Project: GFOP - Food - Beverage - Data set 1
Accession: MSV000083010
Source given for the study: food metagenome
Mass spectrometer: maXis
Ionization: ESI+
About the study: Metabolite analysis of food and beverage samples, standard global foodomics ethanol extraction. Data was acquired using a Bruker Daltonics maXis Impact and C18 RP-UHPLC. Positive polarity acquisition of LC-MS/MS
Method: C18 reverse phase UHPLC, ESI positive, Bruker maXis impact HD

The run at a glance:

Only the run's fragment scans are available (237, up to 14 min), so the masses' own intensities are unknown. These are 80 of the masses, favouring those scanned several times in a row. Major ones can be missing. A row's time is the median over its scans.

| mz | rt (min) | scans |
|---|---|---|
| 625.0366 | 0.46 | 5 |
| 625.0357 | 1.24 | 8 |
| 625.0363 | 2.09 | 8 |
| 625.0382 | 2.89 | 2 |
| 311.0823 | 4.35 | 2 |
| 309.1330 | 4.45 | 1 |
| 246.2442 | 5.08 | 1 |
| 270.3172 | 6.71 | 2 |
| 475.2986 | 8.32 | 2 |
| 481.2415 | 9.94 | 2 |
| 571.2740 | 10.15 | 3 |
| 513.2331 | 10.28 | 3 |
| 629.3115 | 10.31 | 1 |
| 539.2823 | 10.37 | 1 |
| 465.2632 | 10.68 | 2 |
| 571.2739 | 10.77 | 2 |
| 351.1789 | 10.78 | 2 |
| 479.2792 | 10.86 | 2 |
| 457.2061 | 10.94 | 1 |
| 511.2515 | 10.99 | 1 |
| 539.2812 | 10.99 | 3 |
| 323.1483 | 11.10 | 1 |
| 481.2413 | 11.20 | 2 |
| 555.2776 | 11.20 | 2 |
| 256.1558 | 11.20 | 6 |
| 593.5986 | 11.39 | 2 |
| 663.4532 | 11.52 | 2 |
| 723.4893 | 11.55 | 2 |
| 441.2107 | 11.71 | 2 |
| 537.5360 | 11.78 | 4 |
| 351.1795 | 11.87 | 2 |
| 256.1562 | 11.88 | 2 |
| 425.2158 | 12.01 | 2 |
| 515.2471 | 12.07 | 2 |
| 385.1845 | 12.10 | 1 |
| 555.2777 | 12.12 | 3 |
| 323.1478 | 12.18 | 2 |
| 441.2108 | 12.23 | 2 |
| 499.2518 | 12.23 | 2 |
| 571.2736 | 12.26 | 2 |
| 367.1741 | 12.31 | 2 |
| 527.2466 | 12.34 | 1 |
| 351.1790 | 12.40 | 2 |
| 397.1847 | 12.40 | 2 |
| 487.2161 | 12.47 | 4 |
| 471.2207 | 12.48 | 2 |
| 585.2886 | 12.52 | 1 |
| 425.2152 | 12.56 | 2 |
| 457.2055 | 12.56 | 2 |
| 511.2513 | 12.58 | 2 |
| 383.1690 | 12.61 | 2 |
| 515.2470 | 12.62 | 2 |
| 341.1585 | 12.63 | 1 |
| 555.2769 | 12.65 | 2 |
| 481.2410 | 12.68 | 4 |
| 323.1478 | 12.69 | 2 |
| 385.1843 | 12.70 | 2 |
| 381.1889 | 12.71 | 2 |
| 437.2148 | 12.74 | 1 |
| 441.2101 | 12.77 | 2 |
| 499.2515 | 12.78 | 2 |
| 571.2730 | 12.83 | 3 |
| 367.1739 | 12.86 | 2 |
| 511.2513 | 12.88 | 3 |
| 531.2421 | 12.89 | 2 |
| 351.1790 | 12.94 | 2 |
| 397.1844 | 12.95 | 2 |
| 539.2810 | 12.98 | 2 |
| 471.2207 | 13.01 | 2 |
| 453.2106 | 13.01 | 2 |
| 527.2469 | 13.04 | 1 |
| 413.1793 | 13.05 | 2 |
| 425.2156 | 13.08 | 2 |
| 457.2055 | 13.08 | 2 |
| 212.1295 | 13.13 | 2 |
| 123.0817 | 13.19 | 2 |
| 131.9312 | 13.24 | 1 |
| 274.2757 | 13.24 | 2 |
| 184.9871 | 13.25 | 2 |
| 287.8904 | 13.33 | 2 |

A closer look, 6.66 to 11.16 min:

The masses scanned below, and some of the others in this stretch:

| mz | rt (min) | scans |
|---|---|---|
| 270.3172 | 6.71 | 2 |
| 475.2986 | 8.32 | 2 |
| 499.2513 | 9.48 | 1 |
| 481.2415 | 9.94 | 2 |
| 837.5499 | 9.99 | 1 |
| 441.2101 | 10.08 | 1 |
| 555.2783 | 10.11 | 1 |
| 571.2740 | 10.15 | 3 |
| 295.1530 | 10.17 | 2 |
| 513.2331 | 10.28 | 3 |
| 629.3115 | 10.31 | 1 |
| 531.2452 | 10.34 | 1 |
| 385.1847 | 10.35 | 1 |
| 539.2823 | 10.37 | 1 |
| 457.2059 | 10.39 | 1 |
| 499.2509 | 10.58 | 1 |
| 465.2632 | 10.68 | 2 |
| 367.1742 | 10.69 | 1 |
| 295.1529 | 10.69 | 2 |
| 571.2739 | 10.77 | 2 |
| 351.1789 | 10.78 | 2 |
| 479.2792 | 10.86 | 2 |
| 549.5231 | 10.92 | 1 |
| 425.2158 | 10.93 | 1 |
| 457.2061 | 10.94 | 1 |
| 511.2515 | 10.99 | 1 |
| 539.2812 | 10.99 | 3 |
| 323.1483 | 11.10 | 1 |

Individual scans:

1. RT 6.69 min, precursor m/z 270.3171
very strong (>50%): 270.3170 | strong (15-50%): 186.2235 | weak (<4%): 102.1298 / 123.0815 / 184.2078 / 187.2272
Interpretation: Ion formula probably C18H40N+. This scan alone may not settle the call.

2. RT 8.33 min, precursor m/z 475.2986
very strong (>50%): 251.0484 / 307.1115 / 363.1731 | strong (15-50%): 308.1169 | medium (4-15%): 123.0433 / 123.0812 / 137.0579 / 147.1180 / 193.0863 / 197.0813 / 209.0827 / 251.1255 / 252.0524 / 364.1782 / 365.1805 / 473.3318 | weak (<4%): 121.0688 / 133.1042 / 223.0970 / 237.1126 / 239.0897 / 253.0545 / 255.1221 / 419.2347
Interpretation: Likely formula C28H43O4P ([M+H]+, ion C28H44O4P+).

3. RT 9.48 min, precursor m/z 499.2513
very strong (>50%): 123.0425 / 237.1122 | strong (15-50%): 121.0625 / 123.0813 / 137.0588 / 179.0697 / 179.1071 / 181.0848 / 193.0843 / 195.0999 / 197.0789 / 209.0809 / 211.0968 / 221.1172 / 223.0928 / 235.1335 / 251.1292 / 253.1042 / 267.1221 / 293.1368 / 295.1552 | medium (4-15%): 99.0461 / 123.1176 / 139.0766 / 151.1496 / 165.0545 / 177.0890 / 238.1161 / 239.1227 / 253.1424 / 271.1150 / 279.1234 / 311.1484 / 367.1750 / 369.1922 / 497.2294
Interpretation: Small ions: 123.1176 C9H15+. Candidate ion formulas, none certain: C23H40NaO10+ 0.18. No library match.

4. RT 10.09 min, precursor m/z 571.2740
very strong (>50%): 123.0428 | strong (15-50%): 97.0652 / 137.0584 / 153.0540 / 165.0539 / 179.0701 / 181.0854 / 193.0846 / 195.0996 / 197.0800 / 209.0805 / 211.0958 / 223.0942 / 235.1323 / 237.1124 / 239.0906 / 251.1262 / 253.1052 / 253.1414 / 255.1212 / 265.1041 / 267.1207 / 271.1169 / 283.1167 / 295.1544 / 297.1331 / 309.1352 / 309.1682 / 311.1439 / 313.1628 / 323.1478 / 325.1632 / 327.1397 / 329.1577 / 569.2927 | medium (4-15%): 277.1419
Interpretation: Small ions: 97.0652 C6H9O+. Formula: undetermined. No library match.

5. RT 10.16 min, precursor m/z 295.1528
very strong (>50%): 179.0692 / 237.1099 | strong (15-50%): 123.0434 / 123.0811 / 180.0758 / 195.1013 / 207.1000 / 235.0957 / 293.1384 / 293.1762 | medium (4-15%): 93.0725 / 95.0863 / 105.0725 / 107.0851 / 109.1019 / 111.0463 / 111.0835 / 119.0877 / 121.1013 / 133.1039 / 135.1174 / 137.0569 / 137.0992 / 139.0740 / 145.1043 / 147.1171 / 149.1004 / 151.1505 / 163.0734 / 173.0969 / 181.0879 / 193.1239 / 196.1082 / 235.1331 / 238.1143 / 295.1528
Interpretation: Ion formula probably C16H23O5+. This spectrum alone may not be enough to confirm it.
Peaks:
95.0863 C7H11+
107.0851 C8H11+ (loss of C8H12O5)
109.1019 C8H13+ (loss of C8H10O5)
121.1013 C9H13+ (loss of C7H10O5)
135.1174 C10H15+ (loss of C6H8O5)
147.1171 C11H15+ (loss of C5H8O5)
173.0969 C12H13O+ (loss of C4H10O4)
235.0957 C13H15O4+ (loss of C3H8O)

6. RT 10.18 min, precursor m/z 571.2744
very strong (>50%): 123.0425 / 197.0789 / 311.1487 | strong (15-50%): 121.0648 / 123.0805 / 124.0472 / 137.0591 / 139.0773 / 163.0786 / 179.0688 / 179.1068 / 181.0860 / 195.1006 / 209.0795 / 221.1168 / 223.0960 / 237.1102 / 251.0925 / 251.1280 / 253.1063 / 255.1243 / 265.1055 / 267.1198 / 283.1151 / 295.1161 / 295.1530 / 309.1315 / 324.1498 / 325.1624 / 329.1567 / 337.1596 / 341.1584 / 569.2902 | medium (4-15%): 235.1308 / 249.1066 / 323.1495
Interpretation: Candidate ion formulas, none certain: C26H44NaO12+ 0.10. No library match.

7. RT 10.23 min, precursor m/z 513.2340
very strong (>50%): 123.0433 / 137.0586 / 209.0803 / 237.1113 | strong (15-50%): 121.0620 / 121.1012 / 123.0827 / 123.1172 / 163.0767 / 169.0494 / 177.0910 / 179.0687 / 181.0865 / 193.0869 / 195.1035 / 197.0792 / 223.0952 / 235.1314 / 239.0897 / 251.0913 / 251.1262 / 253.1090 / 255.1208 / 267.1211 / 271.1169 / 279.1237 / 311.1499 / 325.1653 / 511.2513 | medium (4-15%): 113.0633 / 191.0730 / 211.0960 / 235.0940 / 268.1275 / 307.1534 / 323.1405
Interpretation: Small ions: 123.1172 C9H15+, 121.1012 C9H13+. Formula: undetermined. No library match.

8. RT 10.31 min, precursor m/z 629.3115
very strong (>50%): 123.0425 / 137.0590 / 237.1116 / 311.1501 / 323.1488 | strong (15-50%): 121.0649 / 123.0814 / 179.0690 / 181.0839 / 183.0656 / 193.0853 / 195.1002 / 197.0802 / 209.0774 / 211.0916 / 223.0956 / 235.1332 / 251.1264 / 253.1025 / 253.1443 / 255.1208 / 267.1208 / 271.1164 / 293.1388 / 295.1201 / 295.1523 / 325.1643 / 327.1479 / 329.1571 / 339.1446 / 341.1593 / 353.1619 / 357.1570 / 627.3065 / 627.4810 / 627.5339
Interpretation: Formula: undetermined. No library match.

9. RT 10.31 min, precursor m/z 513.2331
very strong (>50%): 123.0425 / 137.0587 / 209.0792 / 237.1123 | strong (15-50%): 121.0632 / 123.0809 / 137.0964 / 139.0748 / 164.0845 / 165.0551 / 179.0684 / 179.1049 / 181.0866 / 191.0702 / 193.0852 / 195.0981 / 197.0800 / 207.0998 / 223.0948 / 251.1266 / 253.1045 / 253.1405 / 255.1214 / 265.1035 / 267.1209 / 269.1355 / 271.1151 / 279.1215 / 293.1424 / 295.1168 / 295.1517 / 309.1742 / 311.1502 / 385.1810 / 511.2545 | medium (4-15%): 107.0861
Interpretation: Small ions: 137.0964 C9H13O+, 107.0861 C8H11+. Formula: undetermined. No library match.

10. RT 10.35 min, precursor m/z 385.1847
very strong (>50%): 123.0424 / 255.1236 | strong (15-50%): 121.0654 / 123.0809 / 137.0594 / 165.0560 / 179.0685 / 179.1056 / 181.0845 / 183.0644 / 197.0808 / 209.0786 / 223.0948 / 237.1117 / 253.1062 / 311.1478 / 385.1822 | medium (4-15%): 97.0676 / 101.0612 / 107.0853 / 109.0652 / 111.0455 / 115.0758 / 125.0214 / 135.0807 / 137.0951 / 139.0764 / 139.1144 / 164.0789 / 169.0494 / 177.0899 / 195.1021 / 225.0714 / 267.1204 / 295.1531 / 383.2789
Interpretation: Reads as calcium adduct ion (CaC17H33N2O3S+).

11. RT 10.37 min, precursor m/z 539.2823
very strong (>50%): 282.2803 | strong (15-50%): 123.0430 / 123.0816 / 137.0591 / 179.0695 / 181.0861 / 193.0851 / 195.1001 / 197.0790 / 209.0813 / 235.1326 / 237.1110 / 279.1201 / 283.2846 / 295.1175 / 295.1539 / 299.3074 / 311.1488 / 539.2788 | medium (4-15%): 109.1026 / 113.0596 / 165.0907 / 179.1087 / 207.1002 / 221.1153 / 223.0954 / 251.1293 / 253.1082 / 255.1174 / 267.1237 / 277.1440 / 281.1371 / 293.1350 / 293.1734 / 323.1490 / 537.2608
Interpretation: Formula: undetermined. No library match.

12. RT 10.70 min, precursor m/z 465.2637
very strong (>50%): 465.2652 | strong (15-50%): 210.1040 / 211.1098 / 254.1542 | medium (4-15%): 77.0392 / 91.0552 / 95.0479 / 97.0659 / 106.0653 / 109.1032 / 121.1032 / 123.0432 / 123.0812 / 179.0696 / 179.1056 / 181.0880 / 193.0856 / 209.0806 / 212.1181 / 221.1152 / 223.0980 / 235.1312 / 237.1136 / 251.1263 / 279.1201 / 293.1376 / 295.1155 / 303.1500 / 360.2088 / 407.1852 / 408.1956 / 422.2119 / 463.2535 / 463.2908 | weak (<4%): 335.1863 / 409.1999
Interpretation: Small ions: 106.0653 C7H8N+, 91.0552 C7H7+, 77.0392 C6H5+. Formula: undetermined. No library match.

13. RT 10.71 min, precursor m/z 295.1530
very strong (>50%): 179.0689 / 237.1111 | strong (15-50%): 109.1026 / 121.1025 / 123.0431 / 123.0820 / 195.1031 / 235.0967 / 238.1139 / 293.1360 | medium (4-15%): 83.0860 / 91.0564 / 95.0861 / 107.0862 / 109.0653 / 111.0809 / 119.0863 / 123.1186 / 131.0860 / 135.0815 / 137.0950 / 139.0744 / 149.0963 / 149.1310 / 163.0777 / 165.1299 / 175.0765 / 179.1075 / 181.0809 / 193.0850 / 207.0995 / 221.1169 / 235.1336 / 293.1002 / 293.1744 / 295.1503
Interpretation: Tentatively Puromycin aminonucleoside, CN(C)c1ncnc2c1ncn2C1OC(CO)C(N)C1O (C12H18N6O3, [M+H]+). This spectrum alone may not be enough to confirm it.
Chance of each structure for C12H18N6O3 [M+H]+:
0.52 Puromycin aminonucleoside, CN(C)c1ncnc2c1ncn2C1OC(CO)C(N)C1O
0.03 CN(C)c1ncnc2c1ncn2C1OC(CO)C(O)C1N
0.45 none of these
Peaks:
83.0860 C6H11+
95.0861 C7H11+
107.0862 C8H11+ (loss of C4H8N6O3)
109.0653 C7H9O+ (loss of C5H10N6O2)
111.0809 C7H11O+ (loss of C5H8N6O2)
137.0950 C7H11N3+•
139.0744 C8H11O2+ (loss of C4H8N6O)
207.0995 C8H11N6O+ (loss of C4H8O2)

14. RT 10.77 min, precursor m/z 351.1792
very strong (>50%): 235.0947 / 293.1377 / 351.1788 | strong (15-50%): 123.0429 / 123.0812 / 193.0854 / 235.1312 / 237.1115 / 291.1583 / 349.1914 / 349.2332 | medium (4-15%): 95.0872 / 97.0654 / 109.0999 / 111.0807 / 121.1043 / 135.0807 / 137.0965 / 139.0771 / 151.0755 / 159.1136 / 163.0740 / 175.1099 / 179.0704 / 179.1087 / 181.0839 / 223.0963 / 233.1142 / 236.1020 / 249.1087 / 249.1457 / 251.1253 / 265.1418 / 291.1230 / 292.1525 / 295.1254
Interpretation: Likely formula C17H28O6 ([M+Na]+, ion C17H28NaO6+).
Peaks:
97.0654 C6H9O+
111.0807 C7H11O+
135.0807 C9H11O+
137.0965 C9H13O+
151.0755 C9H11O2+
163.0740 C8H12NaO2+ (loss of C9H16O4)
175.1099 C10H16NaO+ (loss of C7H12O5)
181.0839 C8H14NaO3+ (loss of C9H14O3)
193.0854 C11H13O3+
223.0963 C12H15O4+
233.1142 C12H18NaO3+ (loss of C5H10O3)
235.0947 C11H16NaO4+ (loss of C6H12O2)
249.1087 C12H18NaO4+ (loss of C5H10O2)
249.1457 C13H22NaO3+ (loss of C4H6O3)
351.1788 precursor

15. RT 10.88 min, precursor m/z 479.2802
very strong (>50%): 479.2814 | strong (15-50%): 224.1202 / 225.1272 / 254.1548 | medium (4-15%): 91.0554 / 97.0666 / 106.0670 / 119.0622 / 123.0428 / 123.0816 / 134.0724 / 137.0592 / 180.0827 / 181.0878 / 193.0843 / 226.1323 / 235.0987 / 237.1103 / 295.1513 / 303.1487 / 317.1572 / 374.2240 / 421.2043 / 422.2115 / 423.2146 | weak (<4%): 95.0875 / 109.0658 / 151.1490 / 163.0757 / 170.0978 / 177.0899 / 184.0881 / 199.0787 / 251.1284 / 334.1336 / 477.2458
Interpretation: Small ions: 151.1490 C11H19+, 109.0658 C7H9O+. Formula: undetermined. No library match.

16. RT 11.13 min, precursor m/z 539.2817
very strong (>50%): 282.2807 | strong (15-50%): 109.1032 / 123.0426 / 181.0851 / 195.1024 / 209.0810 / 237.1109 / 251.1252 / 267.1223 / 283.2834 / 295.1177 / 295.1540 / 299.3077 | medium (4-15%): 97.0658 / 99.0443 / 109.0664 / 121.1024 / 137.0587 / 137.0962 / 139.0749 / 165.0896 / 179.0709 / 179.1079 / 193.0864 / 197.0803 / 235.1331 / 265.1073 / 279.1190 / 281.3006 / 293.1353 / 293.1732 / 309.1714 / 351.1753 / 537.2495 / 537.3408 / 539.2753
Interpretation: Small ions: 99.0443 C5H7O2+, 97.0658 C6H9O+. Formula: undetermined. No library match.

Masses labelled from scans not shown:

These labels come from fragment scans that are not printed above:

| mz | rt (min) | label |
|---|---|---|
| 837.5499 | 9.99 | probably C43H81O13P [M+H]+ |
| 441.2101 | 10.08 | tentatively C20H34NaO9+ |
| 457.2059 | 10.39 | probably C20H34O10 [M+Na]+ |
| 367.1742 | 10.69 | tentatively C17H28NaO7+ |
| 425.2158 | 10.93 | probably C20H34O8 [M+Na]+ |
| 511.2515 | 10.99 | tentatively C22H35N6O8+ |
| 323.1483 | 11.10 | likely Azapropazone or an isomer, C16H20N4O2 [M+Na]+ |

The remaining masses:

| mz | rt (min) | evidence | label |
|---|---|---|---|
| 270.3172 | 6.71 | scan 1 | tentatively C18H40N+ |
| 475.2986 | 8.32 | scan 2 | probably C28H43O4P [M+H]+ |
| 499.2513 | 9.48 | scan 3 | unknown |
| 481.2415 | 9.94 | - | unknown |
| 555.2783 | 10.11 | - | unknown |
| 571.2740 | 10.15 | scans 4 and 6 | unknown |
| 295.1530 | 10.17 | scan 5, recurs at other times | tentatively C16H23O5+ (perhaps background, or a peak's tail) |
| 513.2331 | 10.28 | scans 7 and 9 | unknown |
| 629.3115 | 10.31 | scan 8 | unknown |
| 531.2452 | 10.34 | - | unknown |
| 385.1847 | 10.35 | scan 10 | probably a calcium adduct ion |
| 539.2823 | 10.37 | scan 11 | unknown |
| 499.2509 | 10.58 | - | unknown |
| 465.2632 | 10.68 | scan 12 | unknown |
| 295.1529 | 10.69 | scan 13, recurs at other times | tentatively Puromycin aminonucleoside, C12H18N6O3 [M+H]+ (perhaps background, or a peak's tail) |
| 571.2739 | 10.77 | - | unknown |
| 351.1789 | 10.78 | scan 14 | probably C17H28O6 [M+Na]+ |
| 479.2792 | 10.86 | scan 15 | unknown |
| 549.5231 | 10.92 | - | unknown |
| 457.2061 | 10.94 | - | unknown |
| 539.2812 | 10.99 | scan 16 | unknown |